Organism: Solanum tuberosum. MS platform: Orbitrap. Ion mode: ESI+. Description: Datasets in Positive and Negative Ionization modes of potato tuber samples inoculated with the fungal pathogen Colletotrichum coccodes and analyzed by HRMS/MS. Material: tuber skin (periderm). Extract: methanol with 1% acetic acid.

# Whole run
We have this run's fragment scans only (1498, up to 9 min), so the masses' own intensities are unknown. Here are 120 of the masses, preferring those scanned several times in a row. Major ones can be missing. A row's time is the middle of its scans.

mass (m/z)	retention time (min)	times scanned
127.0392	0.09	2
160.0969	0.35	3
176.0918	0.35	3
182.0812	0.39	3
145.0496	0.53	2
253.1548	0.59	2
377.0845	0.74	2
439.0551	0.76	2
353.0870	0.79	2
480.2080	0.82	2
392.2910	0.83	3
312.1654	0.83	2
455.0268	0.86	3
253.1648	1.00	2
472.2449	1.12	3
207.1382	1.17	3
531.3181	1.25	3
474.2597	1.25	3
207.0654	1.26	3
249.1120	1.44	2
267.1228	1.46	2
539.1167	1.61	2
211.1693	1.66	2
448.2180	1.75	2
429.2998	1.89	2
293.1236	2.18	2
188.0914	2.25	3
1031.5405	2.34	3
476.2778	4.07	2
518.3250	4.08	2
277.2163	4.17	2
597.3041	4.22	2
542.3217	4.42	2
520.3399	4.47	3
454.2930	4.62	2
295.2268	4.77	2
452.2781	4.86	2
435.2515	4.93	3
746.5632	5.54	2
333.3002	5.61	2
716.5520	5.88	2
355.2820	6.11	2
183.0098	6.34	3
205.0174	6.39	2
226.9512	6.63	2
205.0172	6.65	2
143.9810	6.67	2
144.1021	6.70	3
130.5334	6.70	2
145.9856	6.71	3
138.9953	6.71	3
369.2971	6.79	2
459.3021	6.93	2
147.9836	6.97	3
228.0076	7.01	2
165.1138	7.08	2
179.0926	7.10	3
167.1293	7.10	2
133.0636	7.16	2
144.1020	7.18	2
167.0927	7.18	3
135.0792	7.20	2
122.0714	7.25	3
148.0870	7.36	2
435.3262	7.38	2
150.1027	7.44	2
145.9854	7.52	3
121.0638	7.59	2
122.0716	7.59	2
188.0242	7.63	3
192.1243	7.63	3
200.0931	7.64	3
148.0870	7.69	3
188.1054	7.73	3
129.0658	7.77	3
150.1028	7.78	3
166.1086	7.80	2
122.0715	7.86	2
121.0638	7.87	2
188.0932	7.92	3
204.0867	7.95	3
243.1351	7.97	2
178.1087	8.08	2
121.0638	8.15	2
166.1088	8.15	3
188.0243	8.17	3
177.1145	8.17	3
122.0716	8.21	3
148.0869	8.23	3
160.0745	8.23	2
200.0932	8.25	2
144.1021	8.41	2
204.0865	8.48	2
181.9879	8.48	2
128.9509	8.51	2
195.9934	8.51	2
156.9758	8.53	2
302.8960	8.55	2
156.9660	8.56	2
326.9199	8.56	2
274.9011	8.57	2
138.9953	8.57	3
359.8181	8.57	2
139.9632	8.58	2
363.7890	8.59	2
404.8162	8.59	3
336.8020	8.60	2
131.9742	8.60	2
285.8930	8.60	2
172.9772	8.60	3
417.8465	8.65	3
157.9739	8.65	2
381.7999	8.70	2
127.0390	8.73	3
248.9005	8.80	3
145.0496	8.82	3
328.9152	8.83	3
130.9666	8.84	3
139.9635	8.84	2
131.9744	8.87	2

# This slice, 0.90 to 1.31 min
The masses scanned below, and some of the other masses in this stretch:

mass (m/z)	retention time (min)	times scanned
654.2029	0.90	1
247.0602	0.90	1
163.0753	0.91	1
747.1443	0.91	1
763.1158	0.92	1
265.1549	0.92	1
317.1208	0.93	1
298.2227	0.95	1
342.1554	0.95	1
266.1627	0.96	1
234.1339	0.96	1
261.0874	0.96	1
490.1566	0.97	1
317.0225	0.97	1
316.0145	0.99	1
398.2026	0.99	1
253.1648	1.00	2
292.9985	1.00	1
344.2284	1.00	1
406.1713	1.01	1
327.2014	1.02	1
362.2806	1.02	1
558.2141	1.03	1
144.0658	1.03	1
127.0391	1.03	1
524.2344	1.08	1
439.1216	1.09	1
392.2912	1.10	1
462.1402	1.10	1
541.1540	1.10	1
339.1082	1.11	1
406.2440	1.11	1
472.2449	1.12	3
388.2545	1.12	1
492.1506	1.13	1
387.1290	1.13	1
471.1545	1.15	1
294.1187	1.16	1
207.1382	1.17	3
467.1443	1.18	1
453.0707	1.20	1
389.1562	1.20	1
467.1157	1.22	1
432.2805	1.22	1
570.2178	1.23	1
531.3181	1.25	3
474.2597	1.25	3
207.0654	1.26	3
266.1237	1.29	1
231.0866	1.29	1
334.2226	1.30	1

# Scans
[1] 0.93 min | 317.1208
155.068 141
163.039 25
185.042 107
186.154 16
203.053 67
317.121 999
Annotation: Likely formula C12H22O8 ([M+Na]+, ion C12H22NaO8+). (p = 0.78).
Peak assignments:
- 317.121 = C12H22NaO8+ precursor
- 203.053 = C6H12NaO6+ (loss of C6H10O2)
- 185.042 = C6H10NaO5+ (loss of C6H12O3)
- 163.039 = C9H7O3+
- 155.068 = C6H12NaO3+ (loss of C6H10O5)
Structure candidates for C12H22O8 [M+Na]+, most likely first:
- CC(CCC(=O)O)COC1OC(CO)C(O)C(O)C1O (0.12)
- O=C(O)CCCCCOC1OC(CO)C(O)C(O)C1O (in silico) (0.06)
- CCC(C)C(O)C(=O)OC1OC(CO)C(O)C(O)C1O (in silico) (0.03)
- none of these (0.79)

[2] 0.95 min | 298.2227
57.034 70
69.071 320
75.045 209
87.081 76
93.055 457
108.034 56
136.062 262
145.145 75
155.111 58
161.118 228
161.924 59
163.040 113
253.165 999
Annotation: Ion formula probably C13H32NO6+. (p = 0.53).
Peak assignments:
- 253.165 = C11H25O6+ (loss of C2H7N)
- 161.118 = C8H17O3+
- 93.055 = C3H9O3+
- 87.081 = C5H11O+
- 75.045 = C3H7O2+
- 69.071 = C5H9+
- 57.034 = C3H5O+

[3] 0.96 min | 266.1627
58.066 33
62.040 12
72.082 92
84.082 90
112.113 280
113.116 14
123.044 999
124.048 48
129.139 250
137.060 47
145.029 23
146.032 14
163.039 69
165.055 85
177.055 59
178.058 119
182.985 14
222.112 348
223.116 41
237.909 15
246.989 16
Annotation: Small ions: 129.139 C7H17N2+, 112.113 C7H14N+, 84.082 C5H10N+, 72.082 C4H10N+. Formula: undetermined. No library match.

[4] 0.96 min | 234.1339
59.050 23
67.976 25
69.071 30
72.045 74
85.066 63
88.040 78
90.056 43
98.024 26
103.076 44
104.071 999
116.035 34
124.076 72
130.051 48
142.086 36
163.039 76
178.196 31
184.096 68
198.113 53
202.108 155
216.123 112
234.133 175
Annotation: [M+H]+ of C10H19NO5; best candidate, uncertain: Methyl pantothenate, COC(=O)CCNC(=O)C(O)C(C)(C)CO. (p = 0.64). Likely class: Carboxylic acids and derivatives.
Peak assignments:
- 234.133 = C10H20NO5+ precursor
- 216.123 = C10H18NO4+ (loss of H2O)
- 202.108 = C9H16NO4+ (loss of CH4O)
- 198.113 = C10H16NO3+ (loss of 2 H2O)
- 130.051 = C5H8NO3+ (loss of C5H12O2)
- 124.076 = C7H10NO+
- 104.071 = C4H10NO2+ (loss of C6H10O3)
- 103.076 = C5H11O2+ (loss of C5H9NO3)
- 90.056 = C3H8NO2+ (loss of C7H12O3)
- 88.040 = C3H6NO2+ (loss of C7H14O3)
- 85.066 = C5H9O+ (loss of C5H11NO4)
- 72.045 = C3H6NO+ (loss of C7H14O4)
Structure candidates for C10H19NO5 [M+H]+, most likely first:
- Methyl pantothenate, COC(=O)CCNC(=O)C(O)C(C)(C)CO (0.64)
- none of these (0.36)

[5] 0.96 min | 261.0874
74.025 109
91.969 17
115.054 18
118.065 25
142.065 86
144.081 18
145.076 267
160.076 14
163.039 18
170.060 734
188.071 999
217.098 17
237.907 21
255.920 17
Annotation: Likely O=C(O)C1Cc2c([nH]c3ccccc23)C(C(=O)O)N1 (C13H12N2O4, [M+H]+). (p = 0.73).
Peak assignments:
- 188.071 = C11H10NO2+ (loss of C2H3NO2)
- 170.060 = C11H8NO+ (loss of C2H5NO3)
- 145.076 = C9H9N2+ (loss of C4H4O4)
- 142.065 = C10H8N+ (loss of C3H5NO4)
- 74.025 = C2H4NO2+ (loss of C11H9NO2)
Structure candidates for C13H12N2O4 [M+H]+, most likely first:
- O=C(O)C1Cc2c([nH]c3ccccc23)C(C(=O)O)N1 (0.73)
- none of these (0.27)

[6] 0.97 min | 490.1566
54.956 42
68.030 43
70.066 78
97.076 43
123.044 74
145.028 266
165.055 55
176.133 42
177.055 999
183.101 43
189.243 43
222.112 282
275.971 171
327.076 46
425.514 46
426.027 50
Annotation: Ion formula C20H28NO13+; adduct and structure open. (p = 0.97).
Peak assignments:
- 222.112 = C12H16NO3+
- 183.101 = C10H15O3+
- 177.055 = C10H9O3+
- 165.055 = C9H9O3+
- 145.028 = C9H5O2+
- 123.044 = C7H7O2+

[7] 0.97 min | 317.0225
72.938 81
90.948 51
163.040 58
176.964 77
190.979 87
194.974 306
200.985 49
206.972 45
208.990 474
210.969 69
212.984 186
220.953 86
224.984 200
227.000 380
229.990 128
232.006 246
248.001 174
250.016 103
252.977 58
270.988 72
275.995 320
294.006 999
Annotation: Likely iron adduct ion: FeC13H13N2O4+. (p = 0.85)

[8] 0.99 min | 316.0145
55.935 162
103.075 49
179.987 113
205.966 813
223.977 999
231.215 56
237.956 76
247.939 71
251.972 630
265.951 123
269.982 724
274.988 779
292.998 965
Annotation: Likely inorganic or metal-containing ion. (p = 0.80)

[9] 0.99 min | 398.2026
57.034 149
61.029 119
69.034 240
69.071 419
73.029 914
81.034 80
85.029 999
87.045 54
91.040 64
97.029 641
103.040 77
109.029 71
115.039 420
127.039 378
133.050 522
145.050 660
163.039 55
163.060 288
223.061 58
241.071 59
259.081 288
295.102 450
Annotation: Tentatively C=C(C)CCOC1OC(COC2OCC(O)C(O)C2O)C(O)C(O)C1O or a related isomer (C16H28O10, [M+NH4]+). (p = 0.52). Likely class: Fatty Acyls.
Peak assignments:
- 295.102 = C11H19O9+ (loss of C5H13NO)
- 163.060 = C6H11O5+
- 163.039 = C9H7O3+
- 145.050 = C6H9O4+
- 133.050 = C5H9O4+
- 127.039 = C6H7O3+
- 115.039 = C5H7O3+
- 109.029 = C6H5O2+
- 103.040 = C4H7O3+
- 97.029 = C5H5O2+
- 91.040 = C3H7O3+
- 87.045 = C4H7O2+
- 85.029 = C4H5O2+
- 81.034 = C5H5O+
- 73.029 = C3H5O2+
- 69.071 = C5H9+
- 69.034 = C4H5O+
- 61.029 = C2H5O2+
- 57.034 = C3H5O+

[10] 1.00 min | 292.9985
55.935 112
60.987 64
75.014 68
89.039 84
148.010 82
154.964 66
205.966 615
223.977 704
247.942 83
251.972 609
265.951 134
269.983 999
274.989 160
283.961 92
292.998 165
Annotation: Likely inorganic or metal-containing ion. (p = 0.80)

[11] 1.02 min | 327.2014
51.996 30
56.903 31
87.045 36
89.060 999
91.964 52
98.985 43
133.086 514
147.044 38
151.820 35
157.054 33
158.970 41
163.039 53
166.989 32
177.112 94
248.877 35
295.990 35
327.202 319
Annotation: C14H30O8, seen as [M+H]+; assigned to heptaethylene glycol, OCCOCCOCCOCCOCCOCCOCCO. (p = 0.95). Likely class: Organooxygen compounds.
Peak assignments:
- 327.202 = C14H31O8+ precursor
- 177.112 = C8H17O4+ (loss of C6H14O4)
- 133.086 = C6H13O3+ (loss of C8H18O5)
- 89.060 = C4H9O2+
Structure candidates for C14H30O8 [M+H]+, most likely first:
- heptaethylene glycol, OCCOCCOCCOCCOCCOCCOCCO (0.95)
- none of these (0.05)

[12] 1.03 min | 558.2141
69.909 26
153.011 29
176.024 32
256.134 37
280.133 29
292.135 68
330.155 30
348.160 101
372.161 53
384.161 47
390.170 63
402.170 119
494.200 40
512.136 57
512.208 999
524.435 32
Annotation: Losses from the precursor: CH2O2 to 512.208. Formula: undetermined. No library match.

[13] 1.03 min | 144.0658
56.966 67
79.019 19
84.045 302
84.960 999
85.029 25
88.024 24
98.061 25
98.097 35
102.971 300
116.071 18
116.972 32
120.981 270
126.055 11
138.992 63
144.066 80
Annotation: Ion formula probably C6H10NO3+. Another ion of the same compound would help confirm this. Some main peaks are unassigned, so the spectrum may be mixed.

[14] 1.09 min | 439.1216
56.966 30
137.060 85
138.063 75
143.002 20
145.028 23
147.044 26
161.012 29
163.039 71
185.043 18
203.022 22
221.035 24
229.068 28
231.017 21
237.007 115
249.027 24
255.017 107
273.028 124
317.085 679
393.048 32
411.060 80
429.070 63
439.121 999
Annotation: Likely formula C18H24O11 ([M+Na]+, ion C18H24NaO11+). (p = 0.95).
Peak assignments:
- 439.121 = C18H24NaO11+ precursor
- 317.085 = C11H18NaO9+ (loss of C7H6O2)
- 229.068 = C8H14NaO6+
- 163.039 = C9H7O3+
- 137.060 = C8H9O2+
Structure candidates for C18H24O11 [M+Na]+, most likely first:
- O=C(OC1OC(COC2OCC(O)C(O)C2O)C(O)C(O)C1O)c1ccccc1 (0.07)
- Paeonicluside, O=Cc1ccccc1OC1OC(COC2OCC(O)C(O)C2O)C(O)C(O)C1O (0.05)
- none of these (0.88)

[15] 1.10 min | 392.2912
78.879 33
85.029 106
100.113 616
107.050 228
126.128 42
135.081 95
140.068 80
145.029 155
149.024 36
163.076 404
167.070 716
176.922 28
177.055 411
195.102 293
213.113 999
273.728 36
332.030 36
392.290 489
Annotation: Likely formula C22H37N3O3 ([M+H]+, ion C22H38N3O3+). (p = 0.83).
Peak assignments:
- 392.290 = C22H38N3O3+ precursor
- 195.102 = C11H15O3+ (loss of C11H23N3)
- 177.055 = C10H9O3+
- 167.070 = C9H11O3+
- 163.076 = C10H11O2+
- 145.029 = C9H5O2+
- 135.081 = C9H11O+
- 126.128 = C8H16N+
- 107.050 = C7H7O+
- 100.113 = C6H14N+
- 85.029 = C4H5O2+
Structure candidates for C22H37N3O3 [M+H]+, most likely first:
- COc1cc(C=CC(=O)N(CCCCN(C)C)CCCCN(C)C)ccc1O (in silico) (0.19)
- none of these (0.81)

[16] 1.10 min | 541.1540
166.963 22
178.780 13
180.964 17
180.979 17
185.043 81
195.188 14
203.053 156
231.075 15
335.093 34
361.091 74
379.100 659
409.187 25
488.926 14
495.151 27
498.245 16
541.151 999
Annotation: Likely formula C22H30O14 ([M+Na]+, ion C22H30NaO14+). (p = 0.95). Likely class: Cinnamic acids and derivatives.
Peak assignments:
- 541.151 = C22H30NaO14+ precursor
- 379.100 = C16H20NaO9+ (loss of C6H10O5)
- 361.091 = C16H18NaO8+ (loss of C6H12O6)
- 335.093 = C20H15O5+
- 203.053 = C6H12NaO6+
- 185.043 = C6H10NaO5+
Structure candidates for C22H30O14 [M+Na]+, most likely first:
- Arillatose B, COc1cc(C=CC(=O)OCC2OC(OC3(CO)OC(CO)C(O)C3O)C(O)C(O)C2O)ccc1O (0.17)
- COc1cc(C=CC(=O)OCC2OC(CO)(OC3OC(CO)C(O)C(O)C3O)C(O)C2O)ccc1O (0.06)
- Sibiricose A5, COc1cc(C=CC(=O)OC2C(O)C(CO)OC2(CO)OC2OC(CO)C(O)C(O)C2O)ccc1O (0.05)
- none of these (0.72)

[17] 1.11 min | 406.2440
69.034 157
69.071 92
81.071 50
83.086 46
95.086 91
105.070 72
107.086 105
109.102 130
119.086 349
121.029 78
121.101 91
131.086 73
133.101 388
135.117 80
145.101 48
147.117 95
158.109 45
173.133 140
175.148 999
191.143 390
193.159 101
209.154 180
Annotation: Likely formula C19H32O8 ([M+NH4]+, ion C19H36NO8+). (p = 0.97).
Peak assignments:
- 209.154 = C13H21O2+ (loss of C6H15NO6)
- 193.159 = C13H21O+
- 191.143 = C13H19O+
- 175.148 = C13H19+
- 173.133 = C13H17+
- 147.117 = C11H15+
- 145.101 = C11H13+
- 135.117 = C10H15+
- 133.101 = C10H13+
- 131.086 = C10H11+
- 121.101 = C9H13+
- 121.029 = C7H5O2+
- 119.086 = C9H11+
- 109.102 = C8H13+
- 107.086 = C8H11+
- 105.070 = C8H9+
- 95.086 = C7H11+
- 83.086 = C6H11+
- 81.071 = C6H9+
- 69.071 = C5H9+
- 69.034 = C4H5O+

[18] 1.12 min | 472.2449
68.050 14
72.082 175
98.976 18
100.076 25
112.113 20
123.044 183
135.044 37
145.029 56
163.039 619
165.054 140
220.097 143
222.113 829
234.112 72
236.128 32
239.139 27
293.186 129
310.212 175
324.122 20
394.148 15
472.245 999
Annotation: [M+H]+ of C25H33N3O6; best candidate, uncertain: O=C(C=Cc1ccc(O)c(O)c1)NCCCCNCCCNC(=O)CCc1ccc(O)c(O)c1. (p = 0.57). Likely class: Phenols.
Peak assignments:
- 472.245 = C25H34N3O6+ precursor
- 310.212 = C16H28N3O3+ (loss of C9H6O3)
- 293.186 = C16H25N2O3+ (loss of C9H9NO3)
- 234.112 = C13H16NO3+
- 222.113 = C12H16NO3+
- 220.097 = C12H14NO3+
- 165.054 = C9H9O3+
- 163.039 = C9H7O3+
- 145.029 = C9H5O2+
- 135.044 = C8H7O2+
- 123.044 = C7H7O2+
- 72.082 = C4H10N+
Structure candidates for C25H33N3O6 [M+H]+, most likely first:
- O=C(C=Cc1ccc(O)c(O)c1)NCCCCNCCCNC(=O)CCc1ccc(O)c(O)c1 (0.57)
- none of these (0.43)

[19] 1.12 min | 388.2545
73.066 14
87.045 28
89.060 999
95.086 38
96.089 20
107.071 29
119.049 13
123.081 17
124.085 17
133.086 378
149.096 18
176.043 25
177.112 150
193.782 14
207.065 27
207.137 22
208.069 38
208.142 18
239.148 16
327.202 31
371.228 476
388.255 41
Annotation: Likely Octaethylene glycol, OCCOCCOCCOCCOCCOCCOCCOCCO (C16H34O9, [M+NH4]+). (p = 0.90). Likely class: Organooxygen compounds.
Peak assignments:
- 388.255 = C16H38NO9+ precursor
- 371.228 = C16H35O9+ (loss of NH3)
- 177.112 = C8H17O4+
- 133.086 = C6H13O3+
- 89.060 = C4H9O2+
Structure candidates for C16H34O9 [M+NH4]+, most likely first:
- Octaethylene glycol, OCCOCCOCCOCCOCCOCCOCCOCCO (0.90)
- none of these (0.10)

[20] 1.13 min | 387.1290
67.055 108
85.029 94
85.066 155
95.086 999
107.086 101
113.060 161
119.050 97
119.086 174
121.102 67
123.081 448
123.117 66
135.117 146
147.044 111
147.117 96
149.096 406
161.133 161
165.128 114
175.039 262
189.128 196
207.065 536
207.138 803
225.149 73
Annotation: Tentatively Sinapoylhexoside, COc1cc(C=CC(=O)OC2OC(CO)C(O)C(O)C2O)cc(OC)c1O or a related isomer (C17H22O10, [M+H]+). (p = 0.57).
Peak assignments:
- 225.149 = C13H21O3+ (loss of C4H2O7)
- 207.138 = C13H19O2+ (loss of C4H4O8)
- 207.065 = C11H11O4+ (loss of C6H12O6)
- 189.128 = C13H17O+ (loss of C4H6O9)
- 175.039 = C10H7O3+
- 165.128 = C11H17O+
- 161.133 = C12H17+
- 149.096 = C10H13O+
- 147.117 = C11H15+
- 147.044 = C9H7O2+
- 135.117 = C10H15+
- 123.117 = C9H15+
- 123.081 = C8H11O+
- 121.102 = C9H13+
- 119.086 = C9H11+
- 119.050 = C8H7O+
- 113.060 = C6H9O2+
- 107.086 = C8H11+
- 95.086 = C7H11+
- 85.066 = C5H9O+
- 85.029 = C4H5O2+
- 67.055 = C5H7+

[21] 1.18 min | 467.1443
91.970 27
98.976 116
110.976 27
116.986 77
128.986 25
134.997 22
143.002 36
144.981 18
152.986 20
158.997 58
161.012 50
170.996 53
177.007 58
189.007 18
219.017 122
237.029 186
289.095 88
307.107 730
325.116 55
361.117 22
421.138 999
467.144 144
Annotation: Likely metal adduct ion. (p = 0.72)

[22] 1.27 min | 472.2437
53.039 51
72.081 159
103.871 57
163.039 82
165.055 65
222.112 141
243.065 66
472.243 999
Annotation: Tentatively O=C(C=Cc1ccc(O)c(O)c1)NCCCCNCCCNC(=O)CCc1ccc(O)c(O)c1 or a related isomer (C25H33N3O6, [M+H]+). (p = 0.50).
Peak assignments:
- 472.243 = C25H34N3O6+ precursor
- 243.065 = C14H11O4+
- 165.055 = C9H9O3+
- 163.039 = C9H7O3+
- 72.081 = C4H10N+
- 53.039 = C4H5+
Structure candidates for C25H33N3O6 [M+H]+, most likely first:
- O=C(C=Cc1ccc(O)c(O)c1)NCCCCNCCCNC(=O)CCc1ccc(O)c(O)c1 (0.42)
- none of these (0.58)

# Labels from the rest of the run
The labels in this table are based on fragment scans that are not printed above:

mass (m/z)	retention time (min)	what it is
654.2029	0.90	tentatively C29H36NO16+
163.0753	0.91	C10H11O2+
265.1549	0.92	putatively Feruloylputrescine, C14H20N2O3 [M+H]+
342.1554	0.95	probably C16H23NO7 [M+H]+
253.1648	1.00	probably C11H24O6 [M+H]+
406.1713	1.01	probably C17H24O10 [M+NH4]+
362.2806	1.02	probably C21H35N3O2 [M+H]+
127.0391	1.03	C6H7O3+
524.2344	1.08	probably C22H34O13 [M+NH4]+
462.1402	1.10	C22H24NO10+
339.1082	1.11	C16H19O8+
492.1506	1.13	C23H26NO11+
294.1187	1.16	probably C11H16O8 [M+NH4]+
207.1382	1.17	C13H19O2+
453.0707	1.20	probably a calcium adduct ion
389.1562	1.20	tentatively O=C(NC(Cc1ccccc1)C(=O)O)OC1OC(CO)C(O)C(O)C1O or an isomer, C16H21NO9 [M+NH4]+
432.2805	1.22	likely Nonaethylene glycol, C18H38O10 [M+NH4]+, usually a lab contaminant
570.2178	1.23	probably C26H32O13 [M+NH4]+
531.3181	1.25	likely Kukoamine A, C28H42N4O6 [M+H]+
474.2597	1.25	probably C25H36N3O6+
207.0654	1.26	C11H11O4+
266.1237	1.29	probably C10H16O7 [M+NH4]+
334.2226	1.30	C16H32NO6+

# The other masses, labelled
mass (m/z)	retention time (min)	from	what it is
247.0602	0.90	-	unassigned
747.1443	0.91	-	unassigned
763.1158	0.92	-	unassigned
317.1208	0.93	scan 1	probably C12H22O8 [M+Na]+
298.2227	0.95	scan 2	tentatively C13H32NO6+
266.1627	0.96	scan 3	unassigned
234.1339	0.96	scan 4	tentatively Methyl pantothenate, C10H19NO5 [M+H]+
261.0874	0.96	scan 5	likely O=C(O)C1Cc2c([nH]c3ccccc23)C(C(=O)O)N1, C13H12N2O4 [M+H]+
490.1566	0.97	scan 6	C20H28NO13+
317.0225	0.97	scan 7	probably an iron adduct ion
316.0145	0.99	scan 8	probably an inorganic or metal-containing ion
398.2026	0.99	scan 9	tentatively C=C(C)CCOC1OC(COC2OCC(O)C(O)C2O)C(O)C(O)C1O or an isomer, C16H28O10 [M+NH4]+
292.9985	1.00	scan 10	probably an inorganic or metal-containing ion
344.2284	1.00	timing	probably [M+NH4]+ of the molecule that gives 327.2014 (heptaethylene glycol), usually a lab contaminant
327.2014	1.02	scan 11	heptaethylene glycol, C14H30O8 [M+H]+, usually a lab contaminant
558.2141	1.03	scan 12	unassigned
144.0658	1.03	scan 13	tentatively C6H10NO3+ (the spectrum may be mixed)
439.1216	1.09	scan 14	probably C18H24O11 [M+Na]+
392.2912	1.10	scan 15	probably C22H37N3O3 [M+H]+
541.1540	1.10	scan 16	probably C22H30O14 [M+Na]+
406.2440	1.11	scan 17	probably C19H32O8 [M+NH4]+
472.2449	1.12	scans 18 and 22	tentatively O=C(C=Cc1ccc(O)c(O)c1)NCCCCNCCCNC(=O)CCc1ccc(O)c(O)c1, C25H33N3O6 [M+H]+
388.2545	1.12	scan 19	likely Octaethylene glycol, C16H34O9 [M+NH4]+, usually a lab contaminant
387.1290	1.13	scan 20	tentatively Sinapoylhexoside or an isomer, C17H22O10 [M+H]+
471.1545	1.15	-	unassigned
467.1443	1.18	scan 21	probably a metal adduct ion
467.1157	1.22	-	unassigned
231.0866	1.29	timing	probably [M+H-H2O]+ of the molecule that gives 266.1237 (C10H16O7)

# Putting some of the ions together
- At 1.02 min, 2 masses probably come from one molecule, heptaethylene glycol (C14H30O8), usually a lab contaminant: 327.2014 [M+H]+ and 344.2284 [M+NH4]+.
- At 1.29 min, 2 masses probably come from one molecule, C10H16O7: 266.1237 [M+NH4]+ and 231.0866 [M+H-H2O]+.